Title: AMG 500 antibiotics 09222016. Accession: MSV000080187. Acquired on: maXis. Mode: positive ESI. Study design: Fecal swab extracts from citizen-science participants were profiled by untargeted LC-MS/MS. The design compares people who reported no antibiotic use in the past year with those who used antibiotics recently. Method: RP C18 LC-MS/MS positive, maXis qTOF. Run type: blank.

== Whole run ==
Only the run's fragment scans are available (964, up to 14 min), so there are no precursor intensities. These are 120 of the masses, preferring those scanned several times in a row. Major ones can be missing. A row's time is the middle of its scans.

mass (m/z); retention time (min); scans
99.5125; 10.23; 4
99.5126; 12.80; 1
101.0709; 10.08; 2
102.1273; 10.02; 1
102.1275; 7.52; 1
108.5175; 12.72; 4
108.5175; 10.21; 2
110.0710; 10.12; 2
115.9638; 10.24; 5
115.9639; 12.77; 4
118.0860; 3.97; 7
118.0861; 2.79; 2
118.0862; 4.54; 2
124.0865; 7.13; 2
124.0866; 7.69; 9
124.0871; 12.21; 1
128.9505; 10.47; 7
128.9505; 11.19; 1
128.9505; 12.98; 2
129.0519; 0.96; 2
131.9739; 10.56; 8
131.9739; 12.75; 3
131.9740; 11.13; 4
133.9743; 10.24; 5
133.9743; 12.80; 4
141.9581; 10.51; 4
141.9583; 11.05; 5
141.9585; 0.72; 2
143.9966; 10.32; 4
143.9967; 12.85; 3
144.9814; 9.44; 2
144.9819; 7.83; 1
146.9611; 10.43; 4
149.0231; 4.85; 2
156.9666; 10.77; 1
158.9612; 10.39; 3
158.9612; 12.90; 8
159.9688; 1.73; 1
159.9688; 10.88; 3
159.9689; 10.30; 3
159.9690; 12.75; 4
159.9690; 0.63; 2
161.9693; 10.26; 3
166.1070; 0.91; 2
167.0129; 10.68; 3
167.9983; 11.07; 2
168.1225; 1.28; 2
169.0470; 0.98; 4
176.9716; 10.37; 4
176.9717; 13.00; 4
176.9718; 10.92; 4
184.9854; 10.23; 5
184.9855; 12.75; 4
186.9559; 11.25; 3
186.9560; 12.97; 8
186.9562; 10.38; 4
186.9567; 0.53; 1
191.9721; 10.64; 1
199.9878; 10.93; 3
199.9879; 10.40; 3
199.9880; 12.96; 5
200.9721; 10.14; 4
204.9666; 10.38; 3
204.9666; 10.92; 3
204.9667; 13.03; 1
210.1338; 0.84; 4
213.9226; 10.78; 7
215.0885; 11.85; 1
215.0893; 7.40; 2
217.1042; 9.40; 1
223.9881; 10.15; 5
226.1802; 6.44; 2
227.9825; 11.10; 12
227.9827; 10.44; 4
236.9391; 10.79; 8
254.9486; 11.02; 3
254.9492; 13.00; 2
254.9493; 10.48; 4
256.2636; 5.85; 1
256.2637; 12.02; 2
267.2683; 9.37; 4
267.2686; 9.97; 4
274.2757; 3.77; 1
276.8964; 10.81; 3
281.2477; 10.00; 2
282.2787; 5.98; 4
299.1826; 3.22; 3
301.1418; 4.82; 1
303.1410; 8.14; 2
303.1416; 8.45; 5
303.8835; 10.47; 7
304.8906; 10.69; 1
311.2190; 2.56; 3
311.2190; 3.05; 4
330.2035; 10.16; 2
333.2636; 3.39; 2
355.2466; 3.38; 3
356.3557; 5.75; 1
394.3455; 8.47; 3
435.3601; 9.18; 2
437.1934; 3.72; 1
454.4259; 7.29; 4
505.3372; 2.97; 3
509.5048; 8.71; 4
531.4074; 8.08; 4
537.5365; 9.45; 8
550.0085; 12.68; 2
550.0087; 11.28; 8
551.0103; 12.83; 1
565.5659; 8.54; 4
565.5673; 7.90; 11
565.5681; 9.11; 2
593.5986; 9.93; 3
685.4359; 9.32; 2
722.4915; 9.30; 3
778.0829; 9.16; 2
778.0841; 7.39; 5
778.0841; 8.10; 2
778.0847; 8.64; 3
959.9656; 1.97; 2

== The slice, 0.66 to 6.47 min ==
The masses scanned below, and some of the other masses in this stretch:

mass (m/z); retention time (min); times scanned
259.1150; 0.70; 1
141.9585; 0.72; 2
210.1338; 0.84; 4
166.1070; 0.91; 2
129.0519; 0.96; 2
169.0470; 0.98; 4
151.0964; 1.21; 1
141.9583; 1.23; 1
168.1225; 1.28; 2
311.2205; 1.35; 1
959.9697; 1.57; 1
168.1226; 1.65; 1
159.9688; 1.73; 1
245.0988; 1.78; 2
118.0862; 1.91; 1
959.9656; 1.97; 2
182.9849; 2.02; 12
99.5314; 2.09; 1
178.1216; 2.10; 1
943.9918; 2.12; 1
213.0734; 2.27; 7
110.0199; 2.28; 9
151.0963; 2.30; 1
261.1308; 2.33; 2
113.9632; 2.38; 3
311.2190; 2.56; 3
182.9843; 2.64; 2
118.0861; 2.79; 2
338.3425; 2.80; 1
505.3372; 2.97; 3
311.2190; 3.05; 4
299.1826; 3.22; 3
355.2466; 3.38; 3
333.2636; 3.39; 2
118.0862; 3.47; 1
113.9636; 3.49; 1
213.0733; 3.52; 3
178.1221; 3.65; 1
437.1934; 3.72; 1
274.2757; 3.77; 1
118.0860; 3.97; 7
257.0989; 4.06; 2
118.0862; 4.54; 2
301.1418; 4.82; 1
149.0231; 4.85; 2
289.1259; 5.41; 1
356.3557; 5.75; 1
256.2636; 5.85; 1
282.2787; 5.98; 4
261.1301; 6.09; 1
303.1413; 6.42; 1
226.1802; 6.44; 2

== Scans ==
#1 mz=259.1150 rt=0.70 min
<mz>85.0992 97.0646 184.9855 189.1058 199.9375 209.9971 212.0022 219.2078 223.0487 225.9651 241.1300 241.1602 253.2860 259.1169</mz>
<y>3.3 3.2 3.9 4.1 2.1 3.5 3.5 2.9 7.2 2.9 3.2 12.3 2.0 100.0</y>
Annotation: Ion formula probably C10H20NaO6+. This ion alone may not settle the call.

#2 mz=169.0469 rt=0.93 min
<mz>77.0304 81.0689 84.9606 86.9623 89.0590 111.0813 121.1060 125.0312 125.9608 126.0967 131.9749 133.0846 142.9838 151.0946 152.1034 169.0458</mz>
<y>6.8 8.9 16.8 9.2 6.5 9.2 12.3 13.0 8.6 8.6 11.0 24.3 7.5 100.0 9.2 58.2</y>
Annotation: Ion formula probably C6H10NaO4+. This ion alone may not settle the call. Some main peaks are unassigned, so the spectrum may be mixed.

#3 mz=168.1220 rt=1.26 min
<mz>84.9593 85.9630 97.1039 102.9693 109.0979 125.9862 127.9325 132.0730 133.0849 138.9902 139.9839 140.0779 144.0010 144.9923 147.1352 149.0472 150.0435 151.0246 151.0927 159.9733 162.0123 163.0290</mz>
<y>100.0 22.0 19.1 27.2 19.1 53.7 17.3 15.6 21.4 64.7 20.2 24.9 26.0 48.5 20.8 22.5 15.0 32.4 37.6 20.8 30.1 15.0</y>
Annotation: The ion is C6H18NO4+. This scan alone may not settle the call. Some main peaks are unassigned, so the spectrum may be mixed.

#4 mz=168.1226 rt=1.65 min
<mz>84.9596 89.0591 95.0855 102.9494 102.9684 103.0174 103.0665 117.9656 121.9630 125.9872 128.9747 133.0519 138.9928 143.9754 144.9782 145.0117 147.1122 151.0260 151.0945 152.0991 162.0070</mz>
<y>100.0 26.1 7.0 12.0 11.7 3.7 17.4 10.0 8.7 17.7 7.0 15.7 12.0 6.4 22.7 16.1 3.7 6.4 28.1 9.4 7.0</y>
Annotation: The ion is C6H18NO4+. This scan alone may not settle the call. Some main peaks are unassigned, so the spectrum may be mixed.

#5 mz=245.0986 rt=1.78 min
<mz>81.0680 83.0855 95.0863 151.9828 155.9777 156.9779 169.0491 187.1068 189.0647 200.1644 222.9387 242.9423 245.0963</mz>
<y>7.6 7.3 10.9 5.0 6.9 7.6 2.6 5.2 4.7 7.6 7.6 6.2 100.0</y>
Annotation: Not annotated.

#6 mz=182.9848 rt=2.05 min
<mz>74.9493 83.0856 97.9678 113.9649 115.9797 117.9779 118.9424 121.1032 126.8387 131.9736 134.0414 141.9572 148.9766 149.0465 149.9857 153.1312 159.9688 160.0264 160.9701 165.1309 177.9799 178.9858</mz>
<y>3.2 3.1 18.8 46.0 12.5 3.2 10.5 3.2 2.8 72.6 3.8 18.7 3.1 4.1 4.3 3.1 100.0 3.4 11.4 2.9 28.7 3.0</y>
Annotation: Reads as inorganic or metal-containing ion.

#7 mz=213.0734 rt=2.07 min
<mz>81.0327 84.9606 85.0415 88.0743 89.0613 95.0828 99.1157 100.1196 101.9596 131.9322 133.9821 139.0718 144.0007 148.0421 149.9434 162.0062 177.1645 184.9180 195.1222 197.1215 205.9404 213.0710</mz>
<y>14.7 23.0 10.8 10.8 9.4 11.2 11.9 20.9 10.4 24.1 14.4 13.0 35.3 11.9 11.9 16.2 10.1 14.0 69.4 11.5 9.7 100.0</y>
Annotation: Neutral losses: C2H2O3 to 139.0718.

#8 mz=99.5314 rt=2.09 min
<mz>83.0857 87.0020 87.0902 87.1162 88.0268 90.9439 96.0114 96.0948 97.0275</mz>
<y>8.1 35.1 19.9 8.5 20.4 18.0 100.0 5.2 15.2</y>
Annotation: No confident match or formula.

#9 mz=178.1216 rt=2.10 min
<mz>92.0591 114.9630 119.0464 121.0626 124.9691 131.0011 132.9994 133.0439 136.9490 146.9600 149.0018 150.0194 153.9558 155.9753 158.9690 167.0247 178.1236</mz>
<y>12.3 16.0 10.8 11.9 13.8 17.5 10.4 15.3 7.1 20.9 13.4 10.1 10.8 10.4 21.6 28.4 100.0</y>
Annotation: Ion formula probably C11H16NO+. This scan alone may not settle the call. Some main peaks are unassigned, so the spectrum may be mixed.

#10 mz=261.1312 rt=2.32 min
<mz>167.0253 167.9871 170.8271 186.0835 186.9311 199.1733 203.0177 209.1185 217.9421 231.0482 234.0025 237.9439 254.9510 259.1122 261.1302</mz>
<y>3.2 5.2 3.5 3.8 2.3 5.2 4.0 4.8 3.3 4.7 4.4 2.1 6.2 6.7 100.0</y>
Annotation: Ion formula probably C10H22NaO6+. This ion alone may not settle the call.

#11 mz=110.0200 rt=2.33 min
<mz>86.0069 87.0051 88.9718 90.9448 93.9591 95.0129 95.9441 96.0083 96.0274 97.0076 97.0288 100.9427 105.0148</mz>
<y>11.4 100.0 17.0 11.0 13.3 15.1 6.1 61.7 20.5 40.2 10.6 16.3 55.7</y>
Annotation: Reads as inorganic or metal-containing ion. This scan alone may not settle the call.

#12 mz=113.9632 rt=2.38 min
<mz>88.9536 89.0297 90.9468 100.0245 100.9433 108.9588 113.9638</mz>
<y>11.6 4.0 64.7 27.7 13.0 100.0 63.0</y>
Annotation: Reads as inorganic or metal-containing ion.

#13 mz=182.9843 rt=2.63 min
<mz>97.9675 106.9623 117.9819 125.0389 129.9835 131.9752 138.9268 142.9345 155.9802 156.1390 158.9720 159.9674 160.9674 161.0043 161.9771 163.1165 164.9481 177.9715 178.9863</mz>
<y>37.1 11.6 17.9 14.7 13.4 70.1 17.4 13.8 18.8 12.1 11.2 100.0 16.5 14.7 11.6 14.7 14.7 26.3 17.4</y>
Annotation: Reads as inorganic or metal-containing ion. This scan alone may not settle the call.

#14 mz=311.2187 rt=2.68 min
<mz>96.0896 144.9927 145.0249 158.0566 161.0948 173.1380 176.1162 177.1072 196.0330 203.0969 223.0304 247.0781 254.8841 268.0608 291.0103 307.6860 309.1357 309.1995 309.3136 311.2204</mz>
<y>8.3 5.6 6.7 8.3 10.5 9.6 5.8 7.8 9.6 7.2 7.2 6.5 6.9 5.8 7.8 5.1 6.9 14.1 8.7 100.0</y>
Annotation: Ion formula probably C16H32NaO4+. This ion alone may not settle the call.

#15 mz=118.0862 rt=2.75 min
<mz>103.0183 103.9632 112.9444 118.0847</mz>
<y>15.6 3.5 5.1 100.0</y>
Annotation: The ion is C5H12NO2+.

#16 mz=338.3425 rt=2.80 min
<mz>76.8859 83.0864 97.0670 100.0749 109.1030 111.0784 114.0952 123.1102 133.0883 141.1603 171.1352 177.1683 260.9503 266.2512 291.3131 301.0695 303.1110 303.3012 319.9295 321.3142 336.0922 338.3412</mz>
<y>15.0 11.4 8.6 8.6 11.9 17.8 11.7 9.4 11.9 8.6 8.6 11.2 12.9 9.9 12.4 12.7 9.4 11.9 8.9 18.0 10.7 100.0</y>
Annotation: Ion formula probably C22H44NO+.

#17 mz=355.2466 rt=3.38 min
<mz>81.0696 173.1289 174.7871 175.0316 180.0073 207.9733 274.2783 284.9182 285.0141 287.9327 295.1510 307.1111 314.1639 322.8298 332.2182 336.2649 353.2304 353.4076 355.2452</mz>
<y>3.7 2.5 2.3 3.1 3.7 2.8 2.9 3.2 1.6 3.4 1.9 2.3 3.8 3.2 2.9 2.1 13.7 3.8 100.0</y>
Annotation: Ion formula probably C18H36NaO5+. This ion alone may not settle the call.

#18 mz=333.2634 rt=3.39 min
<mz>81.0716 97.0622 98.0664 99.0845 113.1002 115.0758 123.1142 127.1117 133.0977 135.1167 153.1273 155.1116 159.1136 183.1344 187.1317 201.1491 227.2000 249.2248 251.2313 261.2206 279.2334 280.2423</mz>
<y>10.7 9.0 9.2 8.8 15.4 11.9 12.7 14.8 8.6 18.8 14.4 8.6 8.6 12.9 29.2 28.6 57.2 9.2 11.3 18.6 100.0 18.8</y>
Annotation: Ion C18H37O5+, likely [M+H]+ of C18H36O5; structure open.
Ranked candidates for C18H36O5 [M+H]+:
  0.15 Isophloionolic acid, O=C(O)CCCCCCCC(O)C(O)CCCCCCCCO
  0.04 9,10,12-trihydroxyoctadecanoic acid, CCCCCCC(O)CC(O)C(O)CCCCCCCC(=O)O
  0.03 9,10,13-trihydroxystearic acid, CCCCCC(O)CCC(O)C(O)CCCCCCCC(=O)O
  0.78 not listed
Assigned peaks:
  279.2334 = C18H31O2+
  261.2206 = C18H29O+
  227.2000 = C14H27O2+
  201.1491 = C11H21O3+
  187.1317 = C10H19O3+
  153.1273 = C10H17O+
  135.1167 = C10H15+
  127.1117 = C8H15O+
  115.0758 = C6H11O2+

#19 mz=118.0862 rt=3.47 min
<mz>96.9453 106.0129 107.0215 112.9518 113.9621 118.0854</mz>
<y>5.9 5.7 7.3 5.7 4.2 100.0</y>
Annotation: The ion is C5H12NO2+.

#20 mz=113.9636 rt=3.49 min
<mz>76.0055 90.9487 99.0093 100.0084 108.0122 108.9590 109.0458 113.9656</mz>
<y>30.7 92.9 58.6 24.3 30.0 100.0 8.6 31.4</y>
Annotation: Reads as inorganic or metal-containing ion.

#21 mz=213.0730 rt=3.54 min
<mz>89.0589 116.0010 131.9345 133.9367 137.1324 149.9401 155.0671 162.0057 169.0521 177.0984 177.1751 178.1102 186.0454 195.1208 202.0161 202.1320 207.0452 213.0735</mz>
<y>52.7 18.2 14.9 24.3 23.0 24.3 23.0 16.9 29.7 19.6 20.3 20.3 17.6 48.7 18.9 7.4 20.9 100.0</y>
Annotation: Unassigned.

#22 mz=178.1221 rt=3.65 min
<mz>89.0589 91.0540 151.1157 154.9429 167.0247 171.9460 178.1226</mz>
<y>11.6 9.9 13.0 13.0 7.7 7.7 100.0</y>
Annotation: The ion is C11H16NO+. This scan alone may not settle the call.

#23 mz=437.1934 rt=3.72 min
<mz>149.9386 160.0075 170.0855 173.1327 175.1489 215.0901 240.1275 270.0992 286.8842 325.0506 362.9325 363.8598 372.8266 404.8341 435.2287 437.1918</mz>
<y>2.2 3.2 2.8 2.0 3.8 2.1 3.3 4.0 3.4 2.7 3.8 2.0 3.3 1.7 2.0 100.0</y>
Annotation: Ion formula probably C24H30NaO6+. This ion alone may not settle the call.

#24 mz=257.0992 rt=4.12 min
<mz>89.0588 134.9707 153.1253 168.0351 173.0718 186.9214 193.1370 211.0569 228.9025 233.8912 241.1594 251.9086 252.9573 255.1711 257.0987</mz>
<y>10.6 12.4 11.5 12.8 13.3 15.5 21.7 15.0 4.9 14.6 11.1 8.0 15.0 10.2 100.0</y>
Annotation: Neutral losses: C2H6O to 211.0569.

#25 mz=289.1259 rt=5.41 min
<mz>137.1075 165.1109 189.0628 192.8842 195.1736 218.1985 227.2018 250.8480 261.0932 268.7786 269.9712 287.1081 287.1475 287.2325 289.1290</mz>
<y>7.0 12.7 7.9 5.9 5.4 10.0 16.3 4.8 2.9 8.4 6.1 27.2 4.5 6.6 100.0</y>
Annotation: Neutral losses: C2H4 to 261.0932.

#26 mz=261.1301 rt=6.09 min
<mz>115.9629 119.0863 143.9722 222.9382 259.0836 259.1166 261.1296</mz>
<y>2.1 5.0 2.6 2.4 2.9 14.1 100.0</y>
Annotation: Ranked ion formulas (unconfirmed): C16H21OS+, score 0.44.

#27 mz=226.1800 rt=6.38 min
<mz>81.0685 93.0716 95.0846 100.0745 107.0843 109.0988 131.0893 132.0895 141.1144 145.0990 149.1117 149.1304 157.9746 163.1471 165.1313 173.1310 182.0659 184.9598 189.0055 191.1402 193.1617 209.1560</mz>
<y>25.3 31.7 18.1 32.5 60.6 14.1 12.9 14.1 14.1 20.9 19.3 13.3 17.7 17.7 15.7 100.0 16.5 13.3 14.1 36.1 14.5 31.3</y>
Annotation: No confident match or formula.

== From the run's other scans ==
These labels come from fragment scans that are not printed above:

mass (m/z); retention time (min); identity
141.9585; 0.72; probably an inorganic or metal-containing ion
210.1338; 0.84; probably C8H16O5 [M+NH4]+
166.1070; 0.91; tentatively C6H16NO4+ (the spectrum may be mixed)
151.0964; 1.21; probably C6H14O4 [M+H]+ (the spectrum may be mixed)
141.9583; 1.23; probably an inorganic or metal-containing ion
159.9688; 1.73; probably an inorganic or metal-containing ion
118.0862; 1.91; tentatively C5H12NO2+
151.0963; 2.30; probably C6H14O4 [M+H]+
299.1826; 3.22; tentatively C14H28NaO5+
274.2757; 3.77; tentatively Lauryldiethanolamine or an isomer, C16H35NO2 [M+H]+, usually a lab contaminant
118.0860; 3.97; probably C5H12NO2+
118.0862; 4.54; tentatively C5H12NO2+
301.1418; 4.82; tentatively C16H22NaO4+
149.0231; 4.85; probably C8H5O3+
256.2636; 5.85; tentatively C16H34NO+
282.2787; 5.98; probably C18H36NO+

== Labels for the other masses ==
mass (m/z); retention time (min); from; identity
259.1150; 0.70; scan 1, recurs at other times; tentatively C10H20NaO6+ (perhaps background, or a peak's tail)
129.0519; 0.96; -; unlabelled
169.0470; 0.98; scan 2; tentatively C6H10NaO4+ (the spectrum may be mixed)
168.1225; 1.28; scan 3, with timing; probably [M+NH4]+ of the molecule that gives 151.0964 (C6H14O4)
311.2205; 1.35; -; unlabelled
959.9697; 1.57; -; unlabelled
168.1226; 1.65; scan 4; probably C6H18NO4+ (the spectrum may be mixed)
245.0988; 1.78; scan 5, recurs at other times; unlabelled (perhaps background, or a peak's tail)
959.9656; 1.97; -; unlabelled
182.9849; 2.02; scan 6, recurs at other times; probably an inorganic or metal-containing ion (perhaps background, or a peak's tail)
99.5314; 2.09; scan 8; unlabelled
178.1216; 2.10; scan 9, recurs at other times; tentatively C11H16NO+ (the spectrum may be mixed) (perhaps background, or a peak's tail)
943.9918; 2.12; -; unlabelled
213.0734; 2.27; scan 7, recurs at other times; unlabelled (perhaps background, or a peak's tail)
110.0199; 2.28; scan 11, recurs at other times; probably an inorganic or metal-containing ion (perhaps background, or a peak's tail)
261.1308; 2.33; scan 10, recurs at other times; tentatively C10H22NaO6+ (perhaps background, or a peak's tail)
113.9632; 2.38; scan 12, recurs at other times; probably an inorganic or metal-containing ion (perhaps background, or a peak's tail)
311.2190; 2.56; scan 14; tentatively C16H32NaO4+
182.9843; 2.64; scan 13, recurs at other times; probably an inorganic or metal-containing ion (perhaps background, or a peak's tail)
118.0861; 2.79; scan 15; probably C5H12NO2+
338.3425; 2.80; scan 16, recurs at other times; tentatively C22H44NO+ (perhaps background, or a peak's tail)
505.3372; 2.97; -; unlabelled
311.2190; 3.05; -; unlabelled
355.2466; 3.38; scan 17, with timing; probably [M+Na]+ of the molecule that gives 333.2636 (C18H36O5)
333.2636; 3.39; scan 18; probably C18H36O5 [M+H]+
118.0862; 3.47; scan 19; probably C5H12NO2+
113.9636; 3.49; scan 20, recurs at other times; probably an inorganic or metal-containing ion (perhaps background, or a peak's tail)
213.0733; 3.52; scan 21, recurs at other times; unlabelled (perhaps background, or a peak's tail)
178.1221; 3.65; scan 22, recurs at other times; probably C11H16NO+ (perhaps background, or a peak's tail)
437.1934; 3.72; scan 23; tentatively C24H30NaO6+
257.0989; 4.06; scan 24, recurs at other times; unlabelled (perhaps background, or a peak's tail)
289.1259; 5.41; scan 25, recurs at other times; unlabelled (perhaps background, or a peak's tail)
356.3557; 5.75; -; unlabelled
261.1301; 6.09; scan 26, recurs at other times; unlabelled (perhaps background, or a peak's tail)
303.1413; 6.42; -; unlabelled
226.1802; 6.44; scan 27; unlabelled

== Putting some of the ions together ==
- At 1.21 min, 2 masses probably come from one molecule, C6H14O4: 151.0964 [M+H]+ and 168.1225 [M+NH4]+.
- At 3.39 min, 2 masses probably come from one molecule, C18H36O5: 333.2636 [M+H]+ and 355.2466 [M+Na]+.